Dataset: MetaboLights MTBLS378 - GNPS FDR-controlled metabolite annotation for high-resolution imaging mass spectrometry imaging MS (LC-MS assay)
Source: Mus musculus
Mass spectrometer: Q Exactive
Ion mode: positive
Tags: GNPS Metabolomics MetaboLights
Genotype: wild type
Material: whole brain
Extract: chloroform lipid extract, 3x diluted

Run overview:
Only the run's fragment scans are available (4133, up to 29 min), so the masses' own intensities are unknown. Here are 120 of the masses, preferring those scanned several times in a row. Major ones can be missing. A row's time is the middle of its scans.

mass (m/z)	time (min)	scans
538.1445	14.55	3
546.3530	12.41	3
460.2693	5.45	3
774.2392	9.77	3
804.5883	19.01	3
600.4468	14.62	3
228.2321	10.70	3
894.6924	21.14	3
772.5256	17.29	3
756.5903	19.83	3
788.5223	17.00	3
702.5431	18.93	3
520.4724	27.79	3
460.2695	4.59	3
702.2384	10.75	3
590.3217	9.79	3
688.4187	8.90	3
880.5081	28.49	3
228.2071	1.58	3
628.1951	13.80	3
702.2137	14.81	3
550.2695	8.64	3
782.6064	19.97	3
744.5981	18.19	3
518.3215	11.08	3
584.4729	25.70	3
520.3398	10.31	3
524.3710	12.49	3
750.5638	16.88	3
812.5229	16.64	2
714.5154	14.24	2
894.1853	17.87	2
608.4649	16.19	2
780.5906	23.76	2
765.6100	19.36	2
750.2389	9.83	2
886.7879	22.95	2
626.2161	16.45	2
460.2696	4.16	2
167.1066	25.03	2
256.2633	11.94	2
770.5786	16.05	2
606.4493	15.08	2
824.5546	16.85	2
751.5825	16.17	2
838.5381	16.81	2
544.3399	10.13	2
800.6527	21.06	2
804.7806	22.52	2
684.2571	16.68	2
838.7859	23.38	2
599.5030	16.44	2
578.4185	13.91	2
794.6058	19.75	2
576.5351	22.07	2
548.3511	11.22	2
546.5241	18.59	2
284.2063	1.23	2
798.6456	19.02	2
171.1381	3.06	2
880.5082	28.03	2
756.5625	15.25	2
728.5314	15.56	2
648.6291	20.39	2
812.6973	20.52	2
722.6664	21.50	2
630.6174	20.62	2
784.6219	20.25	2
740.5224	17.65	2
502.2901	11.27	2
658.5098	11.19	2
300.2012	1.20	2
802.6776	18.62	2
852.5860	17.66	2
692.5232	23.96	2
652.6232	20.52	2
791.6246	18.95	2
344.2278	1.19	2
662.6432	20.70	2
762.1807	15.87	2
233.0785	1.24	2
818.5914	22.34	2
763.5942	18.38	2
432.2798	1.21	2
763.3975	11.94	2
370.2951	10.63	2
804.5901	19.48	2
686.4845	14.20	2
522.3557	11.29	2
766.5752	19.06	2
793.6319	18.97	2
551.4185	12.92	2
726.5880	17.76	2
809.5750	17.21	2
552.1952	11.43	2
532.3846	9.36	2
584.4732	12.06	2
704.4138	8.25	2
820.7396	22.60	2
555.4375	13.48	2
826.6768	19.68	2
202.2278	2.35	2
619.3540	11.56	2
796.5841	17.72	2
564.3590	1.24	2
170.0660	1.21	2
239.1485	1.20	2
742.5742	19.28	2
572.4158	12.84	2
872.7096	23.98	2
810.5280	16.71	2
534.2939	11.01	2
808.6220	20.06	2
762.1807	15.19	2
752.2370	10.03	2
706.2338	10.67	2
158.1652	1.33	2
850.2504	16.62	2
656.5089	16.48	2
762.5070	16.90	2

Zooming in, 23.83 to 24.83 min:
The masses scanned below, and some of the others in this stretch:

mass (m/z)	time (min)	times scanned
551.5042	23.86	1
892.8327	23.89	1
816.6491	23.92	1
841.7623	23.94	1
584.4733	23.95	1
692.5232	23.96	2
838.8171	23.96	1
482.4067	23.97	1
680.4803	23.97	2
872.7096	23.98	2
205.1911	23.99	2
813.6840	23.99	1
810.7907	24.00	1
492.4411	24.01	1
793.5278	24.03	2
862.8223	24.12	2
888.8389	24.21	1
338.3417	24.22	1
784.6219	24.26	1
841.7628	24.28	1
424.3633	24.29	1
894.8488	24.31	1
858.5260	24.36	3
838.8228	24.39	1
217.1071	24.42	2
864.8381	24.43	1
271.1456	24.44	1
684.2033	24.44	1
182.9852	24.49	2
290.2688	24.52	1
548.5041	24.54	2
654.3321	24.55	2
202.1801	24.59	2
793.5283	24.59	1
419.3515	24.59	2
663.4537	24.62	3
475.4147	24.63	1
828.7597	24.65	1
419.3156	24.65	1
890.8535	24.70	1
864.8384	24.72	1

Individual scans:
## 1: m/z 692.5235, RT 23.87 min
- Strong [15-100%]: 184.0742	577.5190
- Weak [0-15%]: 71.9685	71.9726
Best ion formula, uncertain: C37H75NO8P+. Confidence 0.86. Likely class: Glycerophospholipids.

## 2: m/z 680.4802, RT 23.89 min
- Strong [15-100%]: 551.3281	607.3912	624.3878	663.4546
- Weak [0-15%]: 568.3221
Best ion formula, uncertain: C42H67NO4P+. This ion alone may not settle the call. Confidence 0.74.
Peaks: 663.4546 = C42H64O4P+ (loss of NH3); 607.3912 = C38H56O4P+ (loss of C4H11N); 551.3281 = C34H48O4P+

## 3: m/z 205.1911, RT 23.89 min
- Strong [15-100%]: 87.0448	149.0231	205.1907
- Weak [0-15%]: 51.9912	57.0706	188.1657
Best ion formula, uncertain: C10H25N2O2+. This ion alone may not settle the call. Confidence 0.69.
Peaks: 205.1907 = C10H25N2O2+ (precursor); 87.0448 = C4H7O2+; 57.0706 = C4H9+

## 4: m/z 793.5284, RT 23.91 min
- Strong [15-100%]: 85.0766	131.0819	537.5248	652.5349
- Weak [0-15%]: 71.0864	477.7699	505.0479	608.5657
Low-mass fragments fit 131.0819 C5H11N2O2+, 85.0766 C4H9N2+. Formula: undetermined. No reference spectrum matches.

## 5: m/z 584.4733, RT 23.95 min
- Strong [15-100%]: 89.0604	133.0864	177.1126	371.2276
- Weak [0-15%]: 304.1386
[M+NH4]+ of C30H62O9; a weak lead is CCCCCCCCCCCCCCOCCOCCOCCOCCOCCOCCOCCOCCO or something close to it. Confidence 0.51. Likely class: Organooxygen compounds.
Peaks: 371.2276 = C16H35O9+; 177.1126 = C8H17O4+; 133.0864 = C6H13O3+; 89.0604 = C4H9O2+
Structure candidates for C30H62O9 [M+NH4]+, most likely first: CCCCCCCCCCCCCCOCCOCCOCCOCCOCCOCCOCCOCCO, p=27%; CCCCCCCCCCCCC(C)OCCOCCOCCOCCOCCOCCOCCOCCO (in silico), p=3%; not listed, p=70%

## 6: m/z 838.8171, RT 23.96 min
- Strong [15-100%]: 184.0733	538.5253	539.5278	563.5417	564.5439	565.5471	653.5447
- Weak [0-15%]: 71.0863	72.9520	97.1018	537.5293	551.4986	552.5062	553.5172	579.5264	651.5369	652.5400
Low-mass fragments fit 97.1018 C7H13+, 71.0863 C5H11+. Formula: undetermined. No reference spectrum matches.

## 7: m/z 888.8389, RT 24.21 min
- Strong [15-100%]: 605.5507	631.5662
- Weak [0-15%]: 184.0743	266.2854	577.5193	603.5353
Likely formula C57H106O5 ([M+NH4]+, ion C57H110NO5+). Confidence 0.92. Likely class: Glycerolipids.
Peaks: 631.5662 = C41H75O4+; 605.5507 = C39H73O4+; 603.5353 = C39H71O4+; 577.5193 = C37H69O4+; 266.2854 = C18H36N+

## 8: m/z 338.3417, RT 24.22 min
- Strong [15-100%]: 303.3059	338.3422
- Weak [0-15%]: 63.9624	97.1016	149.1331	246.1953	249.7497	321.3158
Composition C22H44NO+; not identified further. Confidence 1.00.
Peaks: 338.3422 = C22H44NO+ (precursor); 321.3158 = C22H41O+ (loss of NH3); 303.3059 = C22H39+ (loss of H2O + NH3); 149.1331 = C11H17+; 97.1016 = C7H13+

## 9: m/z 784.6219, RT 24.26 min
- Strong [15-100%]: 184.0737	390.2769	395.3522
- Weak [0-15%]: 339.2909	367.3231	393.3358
Likely formula C45H86NO7P ([M+H]+, ion C45H87NO7P+). Confidence 0.92. Likely class: Glycerophospholipids.
Peaks: 395.3522 = C25H47O3+; 393.3358 = C25H45O3+; 390.2769 = C20H41NO4P+; 367.3231 = C26H41N+•; 339.2909 = C21H39O3+

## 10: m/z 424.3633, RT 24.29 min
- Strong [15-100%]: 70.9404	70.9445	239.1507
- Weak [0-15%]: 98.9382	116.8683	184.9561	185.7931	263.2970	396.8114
Best ion formula, uncertain: C22H50NO6+. Much of the strong signal is not assigned to this ion.

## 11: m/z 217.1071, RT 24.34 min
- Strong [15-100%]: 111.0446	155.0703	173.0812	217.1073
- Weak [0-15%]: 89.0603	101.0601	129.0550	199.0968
Tentatively Lactone G (AA-DEG), O=C1CCCCC(=O)OCCOCCO1 (C10H16O5, [M+H]+). This scan alone may not settle the call. Confidence 0.58.
Peaks: 217.1073 = C10H17O5+ (precursor); 199.0968 = C10H15O4+ (loss of H2O); 173.0812 = C8H13O4+ (loss of C2H4O); 155.0703 = C8H11O3+ (loss of C2H6O2); 129.0550 = C6H9O3+ (loss of C4H8O2); 111.0446 = C6H7O2+; 101.0601 = C5H9O2+; 89.0603 = C4H9O2+
Structure candidates for C10H16O5 [M+H]+, most likely first: Lactone G (AA-DEG), O=C1CCCCC(=O)OCCOCCO1, p=58%; not listed, p=42%

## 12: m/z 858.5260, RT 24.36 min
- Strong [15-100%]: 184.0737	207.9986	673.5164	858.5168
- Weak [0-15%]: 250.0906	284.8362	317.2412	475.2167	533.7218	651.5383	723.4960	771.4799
Likely formula C46H78NO10P ([M+Na]+, ion C46H78NNaO10P+). Confidence 0.93. Likely class: Glycerophospholipids.
Peaks: 858.5168 = C46H78NNaO10P+ (precursor); 250.0906 = C7H17NNaO7+; 207.9986 = C3H8NNaO6P+

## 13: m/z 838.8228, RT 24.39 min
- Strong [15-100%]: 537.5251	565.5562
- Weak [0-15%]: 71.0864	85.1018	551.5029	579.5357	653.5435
Likely formula C53H104O5 ([M+NH4]+, ion C53H108NO5+). Confidence 0.96. Likely class: Glycerolipids.
Peaks: 565.5562 = C37H73O3+; 537.5251 = C35H69O3+; 85.1018 = C6H13+; 71.0864 = C5H11+

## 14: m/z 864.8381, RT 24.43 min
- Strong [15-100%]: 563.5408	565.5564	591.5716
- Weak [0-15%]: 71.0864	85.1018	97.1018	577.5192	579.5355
Likely formula C55H106O5 ([M+NH4]+, ion C55H110NO5+). Confidence 0.98. Likely class: Glycerolipids.
Peaks: 591.5716 = C39H75O3+; 579.5355 = C37H71O4+; 565.5564 = C37H73O3+; 563.5408 = C37H71O3+; 97.1018 = C7H13+; 85.1018 = C6H13+; 71.0864 = C5H11+

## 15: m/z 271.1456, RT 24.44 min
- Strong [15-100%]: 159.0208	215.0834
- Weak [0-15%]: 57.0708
Likely formula C14H23O3P ([M+H]+, ion C14H24O3P+). Confidence 0.86. Likely class: Benzene and substituted derivatives.
Peaks: 215.0834 = C10H16O3P+ (loss of C4H8); 159.0208 = C6H8O3P+; 57.0708 = C4H9+
Structure candidates for C14H23O3P [M+H]+, most likely first: (2,4-ditert-butylphenyl) dihydrogen phosphite, CC(C)(C)c1ccc(OP(O)O)c(C(C)(C)C)c1, p=19%; not listed, p=81%

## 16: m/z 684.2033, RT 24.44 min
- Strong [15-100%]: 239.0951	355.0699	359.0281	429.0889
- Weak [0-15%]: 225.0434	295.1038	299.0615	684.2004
Reads as siloxane background ion. Confidence 0.95.

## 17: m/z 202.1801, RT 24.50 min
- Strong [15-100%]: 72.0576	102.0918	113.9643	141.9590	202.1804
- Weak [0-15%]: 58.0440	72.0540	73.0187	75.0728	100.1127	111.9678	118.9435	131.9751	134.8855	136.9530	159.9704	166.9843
Composition C11H24NO2+; not identified further.

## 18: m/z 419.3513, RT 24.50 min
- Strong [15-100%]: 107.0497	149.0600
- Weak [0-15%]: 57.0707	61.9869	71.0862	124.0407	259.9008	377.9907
[M+H]+ of C27H46O3; a weak lead is octadecyl 3-(4-hydroxyphenyl)propanoate, CCCCCCCCCCCCCCCCCCOC(=O)CCc1ccc(O)cc1 or something close to it. Confidence 0.51.
Peaks: 149.0600 = C9H9O2+; 107.0497 = C7H7O+; 71.0862 = C5H11+; 57.0707 = C4H9+
Structure candidates for C27H46O3 [M+H]+, most likely first: octadecyl 3-(4-hydroxyphenyl)propanoate, CCCCCCCCCCCCCCCCCCOC(=O)CCc1ccc(O)cc1, p=22%; octadecyl 3-(2-hydroxyphenyl)propanoate, CCCCCCCCCCCCCCCCCCOC(=O)CCc1ccccc1O, p=22%; not listed, p=56%

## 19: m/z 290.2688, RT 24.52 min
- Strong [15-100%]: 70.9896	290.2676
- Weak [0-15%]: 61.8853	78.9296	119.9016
Best ion formula, uncertain: C16H36NO3+. Much of the strong signal is not assigned to this ion.

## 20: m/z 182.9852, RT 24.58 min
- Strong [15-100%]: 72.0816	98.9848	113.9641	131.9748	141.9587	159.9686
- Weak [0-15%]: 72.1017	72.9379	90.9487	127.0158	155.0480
Reads as inorganic or metal-containing ion. Confidence 0.80.

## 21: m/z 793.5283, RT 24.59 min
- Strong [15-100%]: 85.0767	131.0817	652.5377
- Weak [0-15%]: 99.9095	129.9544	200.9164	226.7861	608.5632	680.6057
Low-mass fragments fit 131.0817 C5H11N2O2+, 85.0767 C4H9N2+. Formula: undetermined. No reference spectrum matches.

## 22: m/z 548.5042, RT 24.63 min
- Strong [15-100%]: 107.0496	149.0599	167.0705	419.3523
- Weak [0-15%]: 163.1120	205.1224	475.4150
[M+NH4]+ of C35H62O3; probably Irganox 1076, CCCCCCCCCCCCCCCCCCOC(=O)CCc1cc(C(C)(C)C)c(O)c(C(C)(C)C)c1 or a near isomer. Confidence 0.73. Likely class: Fatty Acyls.
Peaks: 475.4150 = C31H55O3+ (loss of C4H11N); 419.3523 = C27H47O3+; 205.1224 = C13H17O2+; 167.0705 = C9H11O3+; 163.1120 = C11H15O+; 149.0599 = C9H9O2+; 107.0496 = C7H7O+

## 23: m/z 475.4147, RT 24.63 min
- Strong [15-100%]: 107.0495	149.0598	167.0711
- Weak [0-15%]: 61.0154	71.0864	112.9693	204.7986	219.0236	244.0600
[M+H]+ of C31H54O3; a weak lead is octadecyl 3-(3-tert-butyl-4-hydroxyphenyl)propanoate, CCCCCCCCCCCCCCCCCCOC(=O)CCc1ccc(O)c(C(C)(C)C)c1 or something close to it. Confidence 0.70. Likely class: Fatty Acyls.
Peaks: 167.0711 = C9H11O3+; 149.0598 = C9H9O2+; 107.0495 = C7H7O+; 71.0864 = C5H11+

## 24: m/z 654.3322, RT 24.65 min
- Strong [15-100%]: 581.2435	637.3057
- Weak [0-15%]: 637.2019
Tentatively CC(C)(C)c1ccc(OP2(=O)OCC3(CO2)COP(=O)(Oc2ccc(C(C)(C)C)cc2C(C)(C)C)OC3)c(C(C)(C)C)c1 (C33H50O8P2, [M+NH4]+). This scan alone may not settle the call. Confidence 0.58.
Peaks: 637.3057 = C33H51O8P2+ (loss of NH3); 581.2435 = C29H43O8P2+ (loss of C4H11N)
Structure candidates for C33H50O8P2 [M+NH4]+, most likely first: CC(C)(C)c1ccc(OP2(=O)OCC3(CO2)COP(=O)(Oc2ccc(C(C)(C)C)cc2C(C)(C)C)OC3)c(C(C)(C)C)c1, p=58%; not listed, p=42%

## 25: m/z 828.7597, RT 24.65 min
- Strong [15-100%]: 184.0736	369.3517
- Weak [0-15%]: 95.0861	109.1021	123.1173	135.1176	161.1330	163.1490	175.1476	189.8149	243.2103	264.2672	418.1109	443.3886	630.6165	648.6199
Low-mass fragments fit 161.1330 C12H17+, 135.1176 C10H15+, 123.1173 C9H15+, 95.0861 C7H11+. Formula: undetermined. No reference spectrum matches.

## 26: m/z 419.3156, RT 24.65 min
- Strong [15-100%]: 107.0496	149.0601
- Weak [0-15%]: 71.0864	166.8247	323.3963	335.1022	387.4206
Likely formula C26H42O4 ([M+H]+, ion C26H43O4+). Confidence 0.94.
Peaks: 149.0601 = C9H9O2+; 107.0496 = C7H7O+; 71.0864 = C5H11+

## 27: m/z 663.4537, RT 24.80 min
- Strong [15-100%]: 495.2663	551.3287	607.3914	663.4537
Likely Tris(2,4-di-tert-butylphenyl)phosphate, CC(C)(C)c1ccc(OP(=O)(Oc2ccc(C(C)(C)C)cc2C(C)(C)C)Oc2ccc(C(C)(C)C)cc2C(C)(C)C)c(C(C)(C)C)c1 (C42H63O4P, [M+H]+). Confidence 0.78. Likely class: Organic phosphoric acids and derivatives.
Peaks: 663.4537 = C42H64O4P+ (precursor); 607.3914 = C38H56O4P+ (loss of C4H8); 551.3287 = C34H48O4P+; 495.2663 = C30H40O4P+
Structure candidates for C42H63O4P [M+H]+, most likely first: Tris(2,4-di-tert-butylphenyl)phosphate, CC(C)(C)c1ccc(OP(=O)(Oc2ccc(C(C)(C)C)cc2C(C)(C)C)Oc2ccc(C(C)(C)C)cc2C(C)(C)C)c(C(C)(C)C)c1, p=78%; not listed, p=22%

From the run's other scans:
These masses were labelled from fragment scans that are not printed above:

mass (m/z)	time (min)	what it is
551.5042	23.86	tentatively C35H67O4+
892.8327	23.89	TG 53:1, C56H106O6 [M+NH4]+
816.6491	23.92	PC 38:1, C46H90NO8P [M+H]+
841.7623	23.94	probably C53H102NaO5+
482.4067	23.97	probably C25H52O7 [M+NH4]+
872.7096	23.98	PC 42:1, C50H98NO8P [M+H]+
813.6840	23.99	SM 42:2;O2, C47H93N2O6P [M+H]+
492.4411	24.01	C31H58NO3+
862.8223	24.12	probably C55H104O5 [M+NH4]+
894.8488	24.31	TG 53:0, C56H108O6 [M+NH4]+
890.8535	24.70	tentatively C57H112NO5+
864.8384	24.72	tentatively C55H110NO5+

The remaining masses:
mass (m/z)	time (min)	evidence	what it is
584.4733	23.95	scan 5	tentatively CCCCCCCCCCCCCCOCCOCCOCCOCCOCCOCCOCCOCCO or an isomer, C30H62O9 [M+NH4]+, usually a lab contaminant
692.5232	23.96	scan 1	tentatively C37H75NO8P+
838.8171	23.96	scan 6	unassigned
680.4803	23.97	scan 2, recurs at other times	tentatively C42H67NO4P+ (perhaps background, or a peak's tail)
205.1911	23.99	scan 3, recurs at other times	tentatively C10H25N2O2+ (perhaps background, or a peak's tail)
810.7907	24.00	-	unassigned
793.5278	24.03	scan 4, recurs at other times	unassigned (perhaps background, or a peak's tail)
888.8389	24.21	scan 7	probably C57H106O5 [M+NH4]+
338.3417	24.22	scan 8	C22H44NO+
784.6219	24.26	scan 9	probably C45H86NO7P [M+H]+
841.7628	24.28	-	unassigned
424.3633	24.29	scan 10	tentatively C22H50NO6+ (the spectrum may be mixed)
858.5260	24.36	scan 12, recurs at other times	probably C46H78NO10P [M+Na]+ (perhaps background, or a peak's tail)
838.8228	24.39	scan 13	probably C53H104O5 [M+NH4]+
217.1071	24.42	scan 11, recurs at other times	tentatively Lactone G (AA-DEG), C10H16O5 [M+H]+, usually a lab contaminant (perhaps background, or a peak's tail)
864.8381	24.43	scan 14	probably C55H106O5 [M+NH4]+
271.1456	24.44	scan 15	probably C14H23O3P [M+H]+
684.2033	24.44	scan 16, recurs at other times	probably a siloxane background ion (perhaps background, or a peak's tail)
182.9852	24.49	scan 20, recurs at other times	probably an inorganic or metal-containing ion (perhaps background, or a peak's tail)
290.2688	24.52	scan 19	tentatively C16H36NO3+ (the spectrum may be mixed)
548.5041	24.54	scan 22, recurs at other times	likely Irganox 1076 or an isomer, C35H62O3 [M+NH4]+, usually a lab contaminant (perhaps background, or a peak's tail)
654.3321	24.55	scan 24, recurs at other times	tentatively CC(C)(C)c1ccc(OP2(=O)OCC3(CO2)COP(=O)(Oc2ccc(C(C)(C)C)cc2C(C)(C)C)OC3)c(C(C)(C)C)c1, C33H50O8P2 [M+NH4]+, usually a lab contaminant (perhaps background, or a peak's tail)
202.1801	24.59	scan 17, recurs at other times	probably C11H24NO2+ (perhaps background, or a peak's tail)
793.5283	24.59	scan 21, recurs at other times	unassigned (perhaps background, or a peak's tail)
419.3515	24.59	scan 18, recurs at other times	tentatively octadecyl 3-(4-hydroxyphenyl)propanoate or an isomer, C27H46O3 [M+H]+, usually a lab contaminant (perhaps background, or a peak's tail)
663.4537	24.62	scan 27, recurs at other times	likely Tris(2,4-di-tert-butylphenyl)phosphate, C42H63O4P [M+H]+, usually a lab contaminant (perhaps background, or a peak's tail)
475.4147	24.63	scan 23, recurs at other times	tentatively octadecyl 3-(3-tert-butyl-4-hydroxyphenyl)propanoate or an isomer, C31H54O3 [M+H]+, usually a lab contaminant (perhaps background, or a peak's tail)
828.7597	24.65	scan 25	unassigned
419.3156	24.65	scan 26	probably C26H42O4 [M+H]+